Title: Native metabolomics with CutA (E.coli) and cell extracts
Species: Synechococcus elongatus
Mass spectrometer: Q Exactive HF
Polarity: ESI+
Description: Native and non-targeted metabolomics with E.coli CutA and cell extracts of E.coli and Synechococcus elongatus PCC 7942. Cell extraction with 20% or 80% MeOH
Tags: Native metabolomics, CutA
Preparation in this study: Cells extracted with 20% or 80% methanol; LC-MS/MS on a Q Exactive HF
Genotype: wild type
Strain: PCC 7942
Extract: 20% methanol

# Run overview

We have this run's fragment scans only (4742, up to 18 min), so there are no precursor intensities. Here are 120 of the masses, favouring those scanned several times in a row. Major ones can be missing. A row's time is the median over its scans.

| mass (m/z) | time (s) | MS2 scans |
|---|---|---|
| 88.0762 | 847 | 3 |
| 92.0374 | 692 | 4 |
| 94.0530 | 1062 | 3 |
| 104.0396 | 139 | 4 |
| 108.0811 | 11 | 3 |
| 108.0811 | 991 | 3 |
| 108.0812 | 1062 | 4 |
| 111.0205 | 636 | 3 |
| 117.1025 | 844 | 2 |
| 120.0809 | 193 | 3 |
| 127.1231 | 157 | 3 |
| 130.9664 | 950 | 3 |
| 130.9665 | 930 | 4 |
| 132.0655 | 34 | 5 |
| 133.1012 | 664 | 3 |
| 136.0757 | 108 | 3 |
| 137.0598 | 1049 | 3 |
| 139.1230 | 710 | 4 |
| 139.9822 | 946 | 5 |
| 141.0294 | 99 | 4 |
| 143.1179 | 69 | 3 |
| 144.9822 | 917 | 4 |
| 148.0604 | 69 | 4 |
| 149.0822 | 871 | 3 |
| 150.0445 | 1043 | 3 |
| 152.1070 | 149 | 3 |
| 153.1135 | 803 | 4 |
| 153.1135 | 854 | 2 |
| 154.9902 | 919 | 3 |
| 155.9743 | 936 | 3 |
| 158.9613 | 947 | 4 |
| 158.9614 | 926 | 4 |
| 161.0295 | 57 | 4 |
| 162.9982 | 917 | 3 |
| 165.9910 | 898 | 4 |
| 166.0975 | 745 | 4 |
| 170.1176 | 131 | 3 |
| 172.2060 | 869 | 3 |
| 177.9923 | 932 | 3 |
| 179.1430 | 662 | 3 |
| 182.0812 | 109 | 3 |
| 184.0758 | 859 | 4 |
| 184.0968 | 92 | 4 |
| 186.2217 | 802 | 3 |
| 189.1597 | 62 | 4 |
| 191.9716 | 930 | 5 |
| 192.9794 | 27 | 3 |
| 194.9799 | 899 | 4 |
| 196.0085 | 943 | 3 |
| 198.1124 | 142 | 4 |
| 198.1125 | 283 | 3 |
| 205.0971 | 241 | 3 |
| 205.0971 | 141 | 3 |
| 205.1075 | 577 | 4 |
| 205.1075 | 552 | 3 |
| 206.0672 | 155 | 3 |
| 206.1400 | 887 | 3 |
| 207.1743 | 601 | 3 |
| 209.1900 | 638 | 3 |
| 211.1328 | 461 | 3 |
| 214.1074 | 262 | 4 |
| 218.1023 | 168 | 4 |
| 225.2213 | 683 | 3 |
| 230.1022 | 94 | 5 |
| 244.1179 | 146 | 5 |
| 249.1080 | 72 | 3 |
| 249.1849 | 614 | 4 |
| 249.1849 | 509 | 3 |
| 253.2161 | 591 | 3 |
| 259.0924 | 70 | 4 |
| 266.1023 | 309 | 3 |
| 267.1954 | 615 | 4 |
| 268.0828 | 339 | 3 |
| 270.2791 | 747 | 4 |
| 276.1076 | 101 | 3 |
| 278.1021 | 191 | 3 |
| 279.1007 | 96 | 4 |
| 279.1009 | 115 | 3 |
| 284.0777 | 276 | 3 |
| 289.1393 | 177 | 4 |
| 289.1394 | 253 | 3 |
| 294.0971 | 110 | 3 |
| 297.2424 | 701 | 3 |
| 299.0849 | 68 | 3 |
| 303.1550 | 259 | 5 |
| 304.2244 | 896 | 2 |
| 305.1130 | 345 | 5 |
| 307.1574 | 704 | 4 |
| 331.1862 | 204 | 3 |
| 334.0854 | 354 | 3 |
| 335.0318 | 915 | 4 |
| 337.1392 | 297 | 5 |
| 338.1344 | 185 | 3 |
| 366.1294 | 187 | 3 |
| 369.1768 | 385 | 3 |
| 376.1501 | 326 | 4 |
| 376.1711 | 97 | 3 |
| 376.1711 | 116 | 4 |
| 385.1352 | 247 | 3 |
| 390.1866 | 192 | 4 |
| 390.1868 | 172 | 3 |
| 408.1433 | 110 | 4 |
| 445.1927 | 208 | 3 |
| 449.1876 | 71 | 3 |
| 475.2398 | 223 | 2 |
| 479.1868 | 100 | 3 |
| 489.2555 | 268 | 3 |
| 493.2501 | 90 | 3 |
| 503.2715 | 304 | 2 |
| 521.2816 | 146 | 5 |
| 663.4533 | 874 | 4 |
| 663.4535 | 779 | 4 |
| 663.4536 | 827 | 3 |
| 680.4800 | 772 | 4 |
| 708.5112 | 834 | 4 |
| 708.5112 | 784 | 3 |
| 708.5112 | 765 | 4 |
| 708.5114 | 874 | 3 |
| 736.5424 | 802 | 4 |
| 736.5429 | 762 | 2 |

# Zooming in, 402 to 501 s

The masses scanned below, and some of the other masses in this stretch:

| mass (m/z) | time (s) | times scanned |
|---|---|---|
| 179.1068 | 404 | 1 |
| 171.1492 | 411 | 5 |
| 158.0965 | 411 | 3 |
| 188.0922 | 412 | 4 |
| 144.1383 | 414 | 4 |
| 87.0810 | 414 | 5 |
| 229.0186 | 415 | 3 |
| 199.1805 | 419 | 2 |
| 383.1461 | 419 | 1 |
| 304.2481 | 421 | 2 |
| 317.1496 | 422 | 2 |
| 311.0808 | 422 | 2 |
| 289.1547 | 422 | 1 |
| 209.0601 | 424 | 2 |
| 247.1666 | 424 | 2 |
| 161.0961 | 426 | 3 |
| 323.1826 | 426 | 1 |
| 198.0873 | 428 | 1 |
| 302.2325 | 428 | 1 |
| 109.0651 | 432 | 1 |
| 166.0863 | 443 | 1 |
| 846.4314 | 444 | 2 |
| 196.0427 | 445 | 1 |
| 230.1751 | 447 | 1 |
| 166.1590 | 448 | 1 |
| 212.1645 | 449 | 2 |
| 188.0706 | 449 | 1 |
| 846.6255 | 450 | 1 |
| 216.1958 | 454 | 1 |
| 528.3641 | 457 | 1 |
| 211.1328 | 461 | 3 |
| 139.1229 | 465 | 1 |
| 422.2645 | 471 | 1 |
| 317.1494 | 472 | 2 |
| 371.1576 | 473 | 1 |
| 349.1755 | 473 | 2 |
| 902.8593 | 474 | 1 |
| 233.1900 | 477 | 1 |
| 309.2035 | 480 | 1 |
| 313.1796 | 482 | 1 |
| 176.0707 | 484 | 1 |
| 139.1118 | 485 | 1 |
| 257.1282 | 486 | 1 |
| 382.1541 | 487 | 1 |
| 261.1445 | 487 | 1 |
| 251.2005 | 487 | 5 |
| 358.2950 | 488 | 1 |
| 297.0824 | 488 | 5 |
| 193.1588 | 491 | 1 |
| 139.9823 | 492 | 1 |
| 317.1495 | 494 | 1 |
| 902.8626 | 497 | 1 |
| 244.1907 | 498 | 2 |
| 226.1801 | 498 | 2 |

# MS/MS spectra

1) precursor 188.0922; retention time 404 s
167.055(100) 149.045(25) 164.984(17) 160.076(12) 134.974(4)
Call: Likely siloxane background ion. (p = 0.95)

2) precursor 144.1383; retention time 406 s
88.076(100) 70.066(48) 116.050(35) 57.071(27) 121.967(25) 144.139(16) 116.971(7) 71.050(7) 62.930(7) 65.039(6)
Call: Ion C8H18NO+, likely [M+H]+ of C8H17NO; structure open. (p = 0.92).
Peak assignments: 57.071 C4H9+ loss of C4H9NO; 65.039 C5H5+; 70.066 C4H8N+ loss of C4H10O; 71.050 C4H7O+ loss of C4H11N; 88.076 C4H10NO+ loss of C4H8; 144.139 precursor

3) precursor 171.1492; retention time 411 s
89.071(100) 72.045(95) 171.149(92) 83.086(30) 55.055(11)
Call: Ion C9H19N2O+, likely [M+H]+ of C9H18N2O; structure open. (p = 0.90).
Peak assignments: 55.055 C4H7+; 72.045 C3H6NO+ loss of C6H13N; 83.086 C6H11+ loss of C3H8N2O; 89.071 C3H9N2O+ loss of C6H10; 171.149 precursor
Ranked candidates for C9H18N2O [M+H]+: 3-Cyclohexyl-1,1-dimethylurea, CN(C)C(=O)NC1CCCCC1: 0.28; not listed: 0.72

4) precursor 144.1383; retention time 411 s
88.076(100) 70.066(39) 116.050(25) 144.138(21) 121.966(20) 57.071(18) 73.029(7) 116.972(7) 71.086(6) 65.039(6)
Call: Ion C8H18NO+, likely [M+H]+ of C8H17NO; structure open. (p = 0.92).
Peak assignments: 57.071 C4H9+ loss of C4H9NO; 65.039 C5H5+; 70.066 C4H8N+ loss of C4H10O; 71.086 C5H11+ loss of C3H7NO; 88.076 C4H10NO+ loss of C4H8; 144.138 precursor

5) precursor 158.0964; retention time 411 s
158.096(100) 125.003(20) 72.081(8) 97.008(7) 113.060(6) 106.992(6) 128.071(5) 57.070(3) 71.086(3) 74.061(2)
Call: Best ion formula, uncertain: C11H12N+. May be an in-source fragment.

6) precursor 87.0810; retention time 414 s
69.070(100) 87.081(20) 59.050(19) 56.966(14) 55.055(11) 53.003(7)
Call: Ion C5H11O+, likely [M+H]+ of C5H10O; structure open. (p = 0.89).
Peak assignments: 55.055 C4H7+ loss of CH4O; 59.050 C3H7O+ loss of C2H4; 69.070 C5H9+ loss of H2O; 87.081 precursor
Ranked candidates for C5H10O [M+H]+: Pentanal, CCCCC=O: 0.28; Cyclopentanol, OC1CCCC1: 0.06; 1-Penten-3-ol, C=CC(O)CC: 0.05; Tetrahydropyran, C1CCOCC1: 0.05; not listed: 0.56

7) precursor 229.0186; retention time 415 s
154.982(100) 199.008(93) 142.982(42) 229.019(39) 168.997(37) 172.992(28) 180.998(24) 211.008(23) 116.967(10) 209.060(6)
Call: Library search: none. No confident formula. Neutral losses: H2O to 211.008, CH2O to 199.008, C2H4O2 to 168.997.

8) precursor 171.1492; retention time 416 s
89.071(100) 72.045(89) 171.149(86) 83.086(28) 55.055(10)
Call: Ion C9H19N2O+, likely [M+H]+ of C9H18N2O; structure open. (p = 0.90).
Peak assignments: 55.055 C4H7+; 72.045 C3H6NO+ loss of C6H13N; 83.086 C6H11+ loss of C3H8N2O; 89.071 C3H9N2O+ loss of C6H10; 171.149 precursor
Ranked candidates for C9H18N2O [M+H]+: 3-Cyclohexyl-1,1-dimethylurea, CN(C)C(=O)NC1CCCCC1: 0.28; not listed: 0.72

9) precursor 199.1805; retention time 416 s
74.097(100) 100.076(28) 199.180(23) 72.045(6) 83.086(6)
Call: Ion C11H23N2O+, likely [M+H]+ of C11H22N2O; structure open. (p = 0.96).
Peak assignments: 72.045 C3H6NO+; 74.097 C4H12N+; 83.086 C6H11+; 100.076 C5H10NO+ loss of C6H13N; 199.180 precursor
Ranked candidates for C11H22N2O [M+H]+: 3-cyclohexyl-1,1-diethylurea, CCN(CC)C(=O)NC1CCCCC1: 0.20; not listed: 0.80

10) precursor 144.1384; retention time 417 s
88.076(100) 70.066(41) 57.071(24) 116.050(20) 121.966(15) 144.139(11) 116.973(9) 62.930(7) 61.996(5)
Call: Ion C8H18NO+, likely [M+H]+ of C8H17NO; structure open. (p = 0.93).
Peak assignments: 57.071 C4H9+ loss of C4H9NO; 70.066 C4H8N+ loss of C4H10O; 88.076 C4H10NO+ loss of C4H8; 144.139 precursor

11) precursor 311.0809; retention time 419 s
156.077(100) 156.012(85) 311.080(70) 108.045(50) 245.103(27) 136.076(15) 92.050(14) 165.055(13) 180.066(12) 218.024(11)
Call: [M+H]+ of Sulfadimethoxine (C12H14N4O4S); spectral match. COc1cc(NS(=O)(=O)c2ccc(N)cc2)nc(OC)n1 The isomer Sulfadoxine (COc1ncnc(NS(=O)(=O)c2ccc(N)cc2)c1OC) fits about as well.
Peak assignments: 92.050 C6H6N+; 108.045 C6H6NO+; 156.012 C6H6NO2S+; 156.077 C6H10N3O2+; 218.024 C6H8N3O4S+ loss of C6H7N; 311.080 precursor

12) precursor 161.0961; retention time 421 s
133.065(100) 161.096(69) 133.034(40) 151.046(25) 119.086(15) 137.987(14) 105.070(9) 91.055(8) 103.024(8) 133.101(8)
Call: Ion formula C11H13O+; adduct and structure open. (p = 0.99).
Peak assignments: 91.055 C7H7+ loss of C4H6O; 105.070 C8H9+ loss of C3H4O; 119.086 C9H11+ loss of C2H2O; 133.065 C9H9O+ loss of C2H4; 133.101 C10H13+ loss of CO; 161.096 precursor
Ranked candidates: Ethyl 3-phenylpropionate, CCOC(=O)CCc1ccccc1 as [M+H-H2O]+: 0.32; 3-(4-ethylphenyl)propanoic Acid, CCc1ccc(CCC(=O)O)cc1 as [M+H-H2O]+: 0.04; 1-(4-ethylphenyl)prop-2-en-1-one, C=CC(=O)c1ccc(CC)cc1 as [M+H]+: 0.04; not listed: 0.60

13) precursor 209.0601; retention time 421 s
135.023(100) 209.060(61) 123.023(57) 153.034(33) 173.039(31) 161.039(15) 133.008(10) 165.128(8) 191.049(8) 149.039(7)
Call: Level 4: C14H9O2+.

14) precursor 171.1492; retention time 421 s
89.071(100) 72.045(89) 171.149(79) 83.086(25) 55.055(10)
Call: Ion C9H19N2O+, likely [M+H]+ of C9H18N2O; structure open. (p = 0.91).
Peak assignments: 55.055 C4H7+; 72.045 C3H6NO+ loss of C6H13N; 83.086 C6H11+ loss of C3H8N2O; 89.071 C3H9N2O+ loss of C6H10; 171.149 precursor
Ranked candidates for C9H18N2O [M+H]+: 3-Cyclohexyl-1,1-dimethylurea, CN(C)C(=O)NC1CCCCC1: 0.28; not listed: 0.72

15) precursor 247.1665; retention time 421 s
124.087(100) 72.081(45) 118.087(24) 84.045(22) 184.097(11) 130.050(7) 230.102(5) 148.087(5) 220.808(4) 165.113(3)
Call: Ion formula C12H19N6+; adduct and structure open. (p = 0.92).
Peak assignments: 72.081 C4H10N+; 124.087 C6H10N3+; 148.087 C8H10N3+ loss of C4H9N3

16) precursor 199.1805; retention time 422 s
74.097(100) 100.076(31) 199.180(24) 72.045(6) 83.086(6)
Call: Ion C11H23N2O+, likely [M+H]+ of C11H22N2O; structure open. (p = 0.96). Likely class: Organic carbonic acids and derivatives.
Peak assignments: 72.045 C3H6NO+; 74.097 C4H12N+; 83.086 C6H11+; 100.076 C5H10NO+ loss of C6H13N; 199.180 precursor
Ranked candidates for C11H22N2O [M+H]+: 3-cyclohexyl-1,1-diethylurea, CCN(CC)C(=O)NC1CCCCC1: 0.20; not listed: 0.80

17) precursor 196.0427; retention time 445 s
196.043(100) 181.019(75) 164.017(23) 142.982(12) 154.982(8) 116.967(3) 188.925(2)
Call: Ion C9H10NO2S+, likely [M+H]+ of C9H9NO2S; structure open. (p = 0.78).
Peak assignments: 164.017 C8H6NOS+ loss of CH4O; 181.019 C8H7NO2S+•; 196.043 precursor

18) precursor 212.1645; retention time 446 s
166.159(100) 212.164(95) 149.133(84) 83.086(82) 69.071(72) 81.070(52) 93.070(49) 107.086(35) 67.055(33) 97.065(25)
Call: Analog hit: Dodecanedioic acid | O=C(O)CCCCCCCCCCC(=O)O | [M+H-H2O]+ | delta -0.9840 | +HN -O. Ion formula C12H22NO2+. Most simply O replaced by NH (such as acid to amide), position undetermined. The scaffold is a hypothesis.
Peak assignments: 67.055 C5H7+; 69.071 C5H9+; 81.070 C6H9+; 83.086 C6H11+; 93.070 C7H9+; 97.065 C6H9O+; 107.086 C8H11+; 149.133 C11H17+ loss of CH5NO2; 166.159 C11H20N+ loss of CH2O2; 212.164 precursor

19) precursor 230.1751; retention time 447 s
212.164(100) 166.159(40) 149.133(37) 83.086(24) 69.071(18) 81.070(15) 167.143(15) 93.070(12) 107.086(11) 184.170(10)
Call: Ion C12H24NO3+, likely [M+H]+ of C12H23NO3; structure open. (p = 0.96). Likely class: Fatty Acyls.
Peak assignments: 69.071 C5H9+; 81.070 C6H9+; 83.086 C6H11+; 93.070 C7H9+; 107.086 C8H11+; 149.133 C11H17+; 166.159 C11H20N+ loss of CH2O2 + H2O; 167.143 C11H19O+ loss of CH5NO2; 184.170 C11H22NO+ loss of CH2O2; 212.164 C12H22NO2+ loss of H2O
Ranked candidates for C12H23NO3 [M+H]+: 12-amino-12-oxododecanoic acid, NC(=O)CCCCCCCCCCC(=O)O (in silico): 0.21; not listed: 0.79

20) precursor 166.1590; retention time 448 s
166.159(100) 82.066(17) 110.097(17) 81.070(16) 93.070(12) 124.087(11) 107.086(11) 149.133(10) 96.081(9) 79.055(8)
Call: Ion formula C11H20N+; adduct and structure open. May be an in-source fragment. (p = 0.99).
Peak assignments: 79.055 C6H7+ loss of C5H13N; 81.070 C6H9+ loss of C5H11N; 82.066 C5H8N+ loss of C6H12; 93.070 C7H9+ loss of C4H11N; 96.081 C6H10N+ loss of C5H10; 107.086 C8H11+ loss of C3H9N; 110.097 C7H12N+ loss of C4H8; 149.133 C11H17+ loss of NH3; 166.159 precursor

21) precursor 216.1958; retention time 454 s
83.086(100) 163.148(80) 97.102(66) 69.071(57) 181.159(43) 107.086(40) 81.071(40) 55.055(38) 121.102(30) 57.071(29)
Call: Ion formula C12H26NO2+; adduct and structure open. (p = 1.00). Likely class: Fatty Acyls.
Peak assignments: 55.055 C4H7+; 57.071 C4H9+; 69.071 C5H9+; 81.071 C6H9+; 83.086 C6H11+; 97.102 C7H13+; 107.086 C8H11+; 121.102 C9H13+; 163.148 C12H19+ loss of 2 H2O + NH3; 181.159 C12H21O+ loss of H2O + NH3

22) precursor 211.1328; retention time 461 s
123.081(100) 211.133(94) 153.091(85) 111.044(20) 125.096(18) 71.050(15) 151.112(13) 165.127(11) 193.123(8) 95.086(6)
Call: Ion formula C12H19O3+; adduct and structure open. (p = 1.00).
Peak assignments: 71.050 C4H7O+; 95.086 C7H11+; 111.044 C6H7O2+; 123.081 C8H11O+ loss of C4H8O2; 125.096 C8H13O+ loss of C4H6O2; 151.112 C10H15O+ loss of C2H4O2; 153.091 C9H13O2+ loss of C3H6O; 165.127 C11H17O+ loss of CH2O2; 193.123 C12H17O2+ loss of H2O; 211.133 precursor

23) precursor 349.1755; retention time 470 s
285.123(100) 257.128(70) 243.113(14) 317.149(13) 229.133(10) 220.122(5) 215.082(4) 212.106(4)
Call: Ion C18H25N2O5+, likely [M+H]+ of C18H24N2O5; structure open. (p = 0.92).
Peak assignments: 229.133 C14H17N2O+; 243.113 C14H15N2O2+; 257.128 C15H17N2O2+ loss of C3H8O3; 285.123 C16H17N2O3+; 317.149 C17H21N2O4+ loss of CH4O

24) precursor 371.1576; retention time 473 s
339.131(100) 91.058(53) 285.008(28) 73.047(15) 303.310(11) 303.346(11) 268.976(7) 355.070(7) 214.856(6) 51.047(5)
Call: Comes out with scan 23, and together they fit one molecule, C18H24N2O5, as [M+H]+ there and [M+Na]+ here. So this ion is probably C18H24N2NaO5+.

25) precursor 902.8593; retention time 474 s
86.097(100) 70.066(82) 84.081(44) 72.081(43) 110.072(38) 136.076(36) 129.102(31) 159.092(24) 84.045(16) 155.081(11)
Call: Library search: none. No confident formula. By mass alone: 159.092 C10H11N2+, 155.081 C7H11N2O2+, 136.076 C8H10NO+, 129.102 C6H13N2O+, 110.072 C5H8N3+, 86.097 C5H12N+, 84.081 C5H10N+, 84.045 C4H6NO+. Often a marker: 159.092 (tryptophan immonium), 136.076 (tyrosine immonium), 110.072 (histidine immonium); isomers are possible.

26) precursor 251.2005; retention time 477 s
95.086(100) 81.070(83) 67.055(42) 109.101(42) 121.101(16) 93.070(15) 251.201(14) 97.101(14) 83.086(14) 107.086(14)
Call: Ion formula C16H27O2+; adduct and structure open. (p = 1.00). Likely class: Fatty Acyls.
Peak assignments: 67.055 C5H7+; 81.070 C6H9+; 83.086 C6H11+; 93.070 C7H9+; 95.086 C7H11+; 97.101 C7H13+; 107.086 C8H11+; 109.101 C8H13+; 121.101 C9H13+; 251.201 precursor

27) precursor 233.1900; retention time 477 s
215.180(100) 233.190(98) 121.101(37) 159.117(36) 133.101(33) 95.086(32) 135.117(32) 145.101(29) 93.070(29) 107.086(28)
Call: Ion formula C16H25O+; adduct and structure open. (p = 1.00).
Peak assignments: 93.070 C7H9+; 95.086 C7H11+; 107.086 C8H11+; 121.101 C9H13+; 133.101 C10H13+; 135.117 C10H15+ loss of C6H10O; 145.101 C11H13+ loss of C5H12O; 159.117 C12H15+ loss of C4H10O; 215.180 C16H23+ loss of H2O; 233.190 precursor

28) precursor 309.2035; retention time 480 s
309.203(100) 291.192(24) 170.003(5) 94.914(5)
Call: Best ion formula, uncertain: C16H30NaO4+.

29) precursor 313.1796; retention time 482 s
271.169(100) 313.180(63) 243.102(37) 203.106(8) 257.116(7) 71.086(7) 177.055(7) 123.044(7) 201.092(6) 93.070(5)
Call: Ion formula C20H25O3+; adduct and structure open. (p = 1.00).
Peak assignments: 71.086 C5H11+; 93.070 C7H9+; 123.044 C7H7O2+; 177.055 C10H9O3+; 201.092 C13H13O2+; 243.102 C15H15O3+ loss of C5H10; 271.169 C18H23O2+ loss of C2H2O; 313.180 precursor

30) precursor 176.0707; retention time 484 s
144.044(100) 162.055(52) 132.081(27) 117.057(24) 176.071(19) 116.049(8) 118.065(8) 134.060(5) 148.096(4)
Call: Ion C10H10NO2+, likely [M+H]+ of C10H9NO2; structure open. (p = 0.99). Likely class: Indoles and derivatives.
Peak assignments: 116.049 C8H6N+ loss of C2H4O2; 117.057 C8H7N+•; 118.065 C8H8N+ loss of C2H2O2; 132.081 C9H10N+ loss of CO2; 134.060 C8H8NO+ loss of C2H2O; 144.044 C9H6NO+ loss of CH4O; 162.055 C9H8NO2+ loss of CH2; 176.071 precursor

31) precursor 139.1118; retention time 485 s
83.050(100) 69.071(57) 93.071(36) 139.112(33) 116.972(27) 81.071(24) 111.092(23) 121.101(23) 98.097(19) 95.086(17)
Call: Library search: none. No confident formula. Neutral losses: H2O to 121.101, C2H6O to 93.071, C4H8 to 83.050. By mass alone: 121.101 C9H13+, 111.092 C6H11N2+, 98.097 C6H12N+, 95.086 C7H11+, 83.050 C5H7O+.

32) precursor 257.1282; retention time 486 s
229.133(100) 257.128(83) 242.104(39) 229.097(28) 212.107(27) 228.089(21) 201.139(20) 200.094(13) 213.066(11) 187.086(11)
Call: Ion formula C15H17N2O2+; adduct and structure open. (p = 1.00).
Peak assignments: 201.139 C13H17N2+ loss of C2O2; 212.107 C14H14NO+ loss of CH3NO; 213.066 C12H9N2O2+ loss of C3H8; 228.089 C13H12N2O2+•; 229.097 C13H13N2O2+ loss of C2H4; 229.133 C14H17N2O+ loss of CO; 242.104 C14H14N2O2+•; 257.128 precursor

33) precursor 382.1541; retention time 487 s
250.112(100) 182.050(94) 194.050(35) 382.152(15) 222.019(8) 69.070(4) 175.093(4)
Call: [M+H]+ of C16H23N5O4S, probably CSc1nc(NCC=C(C)C)c2ncn(C3OC(CO)C(O)C3O)c2n1. (p = 0.78). Likely class: Purine nucleosides.
Peak assignments: 182.050 C6H8N5S+; 194.050 C7H8N5S+; 250.112 C11H16N5S+; 382.152 precursor
Ranked candidates for C16H23N5O4S [M+H]+: CSc1nc(NCC=C(C)C)c2ncn(C3OC(CO)C(O)C3O)c2n1: 0.78; not listed: 0.22

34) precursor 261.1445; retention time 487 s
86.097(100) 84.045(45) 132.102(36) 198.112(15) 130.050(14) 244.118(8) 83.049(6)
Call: [M+H]+ of C11H20N2O5; a weak lead is 2-[[(4S)-4-amino-4-carboxybutanoyl]amino]hexanoic acid, CCCCC(NC(=O)CCC(N)C(=O)O)C(=O)O or something close to it. (p = 0.51). Likely class: Carboxylic acids and derivatives.
Peak assignments: 83.049 C5H7O+; 84.045 C4H6NO+; 86.097 C5H12N+; 130.050 C5H8NO3+; 132.102 C6H14NO2+; 198.112 C10H16NO3+ loss of CH5NO2; 244.118 C11H18NO5+ loss of NH3

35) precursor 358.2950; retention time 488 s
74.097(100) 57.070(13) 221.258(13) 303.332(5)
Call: Best ion formula, uncertain: C20H40NO4+. (p = 0.86).
Peak assignments: 57.070 C4H9+; 74.097 C4H12N+

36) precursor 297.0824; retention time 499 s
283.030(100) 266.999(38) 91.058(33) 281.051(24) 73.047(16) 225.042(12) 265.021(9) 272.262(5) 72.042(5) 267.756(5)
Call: Likely iron adduct ion: FeC10H25O4S+. (p = 0.68)

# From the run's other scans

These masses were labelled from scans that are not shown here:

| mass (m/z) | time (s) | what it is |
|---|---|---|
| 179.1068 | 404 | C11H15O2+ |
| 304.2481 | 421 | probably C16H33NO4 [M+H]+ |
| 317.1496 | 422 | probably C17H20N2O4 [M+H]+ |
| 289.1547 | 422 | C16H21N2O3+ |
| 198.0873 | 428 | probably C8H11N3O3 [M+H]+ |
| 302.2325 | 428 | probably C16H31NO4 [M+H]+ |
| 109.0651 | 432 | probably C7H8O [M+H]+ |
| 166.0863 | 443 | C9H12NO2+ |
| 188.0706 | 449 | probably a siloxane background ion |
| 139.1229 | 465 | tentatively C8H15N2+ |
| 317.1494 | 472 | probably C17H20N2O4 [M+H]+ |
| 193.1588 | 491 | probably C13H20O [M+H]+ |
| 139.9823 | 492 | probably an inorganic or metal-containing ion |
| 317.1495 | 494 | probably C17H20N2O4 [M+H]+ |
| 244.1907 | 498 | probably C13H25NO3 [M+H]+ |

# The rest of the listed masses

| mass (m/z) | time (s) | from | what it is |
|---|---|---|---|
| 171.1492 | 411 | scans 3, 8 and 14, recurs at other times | probably C9H18N2O [M+H]+ (perhaps background, or a peak's tail) |
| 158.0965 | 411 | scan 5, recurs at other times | tentatively C11H12N+ (perhaps background, or a peak's tail) |
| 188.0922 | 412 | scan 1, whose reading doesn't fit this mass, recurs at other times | not assigned (perhaps background, or a peak's tail) |
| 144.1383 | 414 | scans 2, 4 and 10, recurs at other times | probably C8H17NO [M+H]+ (perhaps background, or a peak's tail) |
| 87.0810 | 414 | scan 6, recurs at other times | probably C5H10O [M+H]+ (perhaps background, or a peak's tail) |
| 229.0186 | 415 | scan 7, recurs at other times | not assigned (perhaps background, or a peak's tail) |
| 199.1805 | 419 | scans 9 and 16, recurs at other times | probably C11H22N2O [M+H]+ (perhaps background, or a peak's tail) |
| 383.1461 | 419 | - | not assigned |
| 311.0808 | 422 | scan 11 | putatively Sulfadimethoxine or an isomer, C12H14N4O4S [M+H]+, often an added standard |
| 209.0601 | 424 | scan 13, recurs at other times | C14H9O2+ (perhaps background, or a peak's tail) |
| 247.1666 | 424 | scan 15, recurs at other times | C12H19N6+ (perhaps background, or a peak's tail) |
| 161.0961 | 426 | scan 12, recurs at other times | C11H13O+ (perhaps background, or a peak's tail) |
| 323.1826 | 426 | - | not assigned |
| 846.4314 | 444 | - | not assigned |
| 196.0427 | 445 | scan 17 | probably C9H9NO2S [M+H]+ |
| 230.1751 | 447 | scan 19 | probably C12H23NO3 [M+H]+ |
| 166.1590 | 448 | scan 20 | C11H20N+ |
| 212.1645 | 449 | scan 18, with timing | probably [M+H-H2O]+ of the molecule that gives 230.1751 (C12H23NO3) |
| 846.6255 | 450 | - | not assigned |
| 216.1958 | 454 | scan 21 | C12H26NO2+ |
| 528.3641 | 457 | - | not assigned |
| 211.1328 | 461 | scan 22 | C12H19O3+ |
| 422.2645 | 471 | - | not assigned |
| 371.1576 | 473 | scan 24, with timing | probably [M+Na]+ of the molecule that gives 349.1755 (C18H24N2O5) |
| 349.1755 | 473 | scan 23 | probably C18H24N2O5 [M+H]+ |
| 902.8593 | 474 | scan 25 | not assigned |
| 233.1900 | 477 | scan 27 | C16H25O+ |
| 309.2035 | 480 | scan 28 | tentatively C16H30NaO4+ |
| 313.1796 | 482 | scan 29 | C20H25O3+ |
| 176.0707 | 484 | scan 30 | probably C10H9NO2 [M+H]+ |
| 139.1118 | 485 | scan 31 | not assigned |
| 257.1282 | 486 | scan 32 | C15H17N2O2+ |
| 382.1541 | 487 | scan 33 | likely CSc1nc(NCC=C(C)C)c2ncn(C3OC(CO)C(O)C3O)c2n1, C16H23N5O4S [M+H]+ |
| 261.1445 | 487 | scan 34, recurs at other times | tentatively 2-[[(4S)-4-amino-4-carboxybutanoyl]amino]hexanoic acid or an isomer, C11H20N2O5 [M+H]+ (perhaps background, or a peak's tail) |
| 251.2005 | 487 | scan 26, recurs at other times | C16H27O2+ (perhaps background, or a peak's tail) |
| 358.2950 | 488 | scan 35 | tentatively C20H40NO4+ |
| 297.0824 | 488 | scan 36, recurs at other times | probably an iron adduct ion (perhaps background, or a peak's tail) |
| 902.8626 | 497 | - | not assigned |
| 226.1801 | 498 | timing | probably [M+H-H2O]+ of the molecule that gives 244.1907 (C13H25NO3) |

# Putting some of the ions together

- At 447 s, 2 masses probably come from one molecule, C12H23NO3: 230.1751 [M+H]+ and 212.1645 [M+H-H2O]+.
- At 473 s, 2 masses probably come from one molecule, C18H24N2O5: 349.1755 [M+H]+ and 371.1576 [M+Na]+.
- At 498 s, 2 masses probably come from one molecule, C13H25NO3: 244.1907 [M+H]+ and 226.1801 [M+H-H2O]+.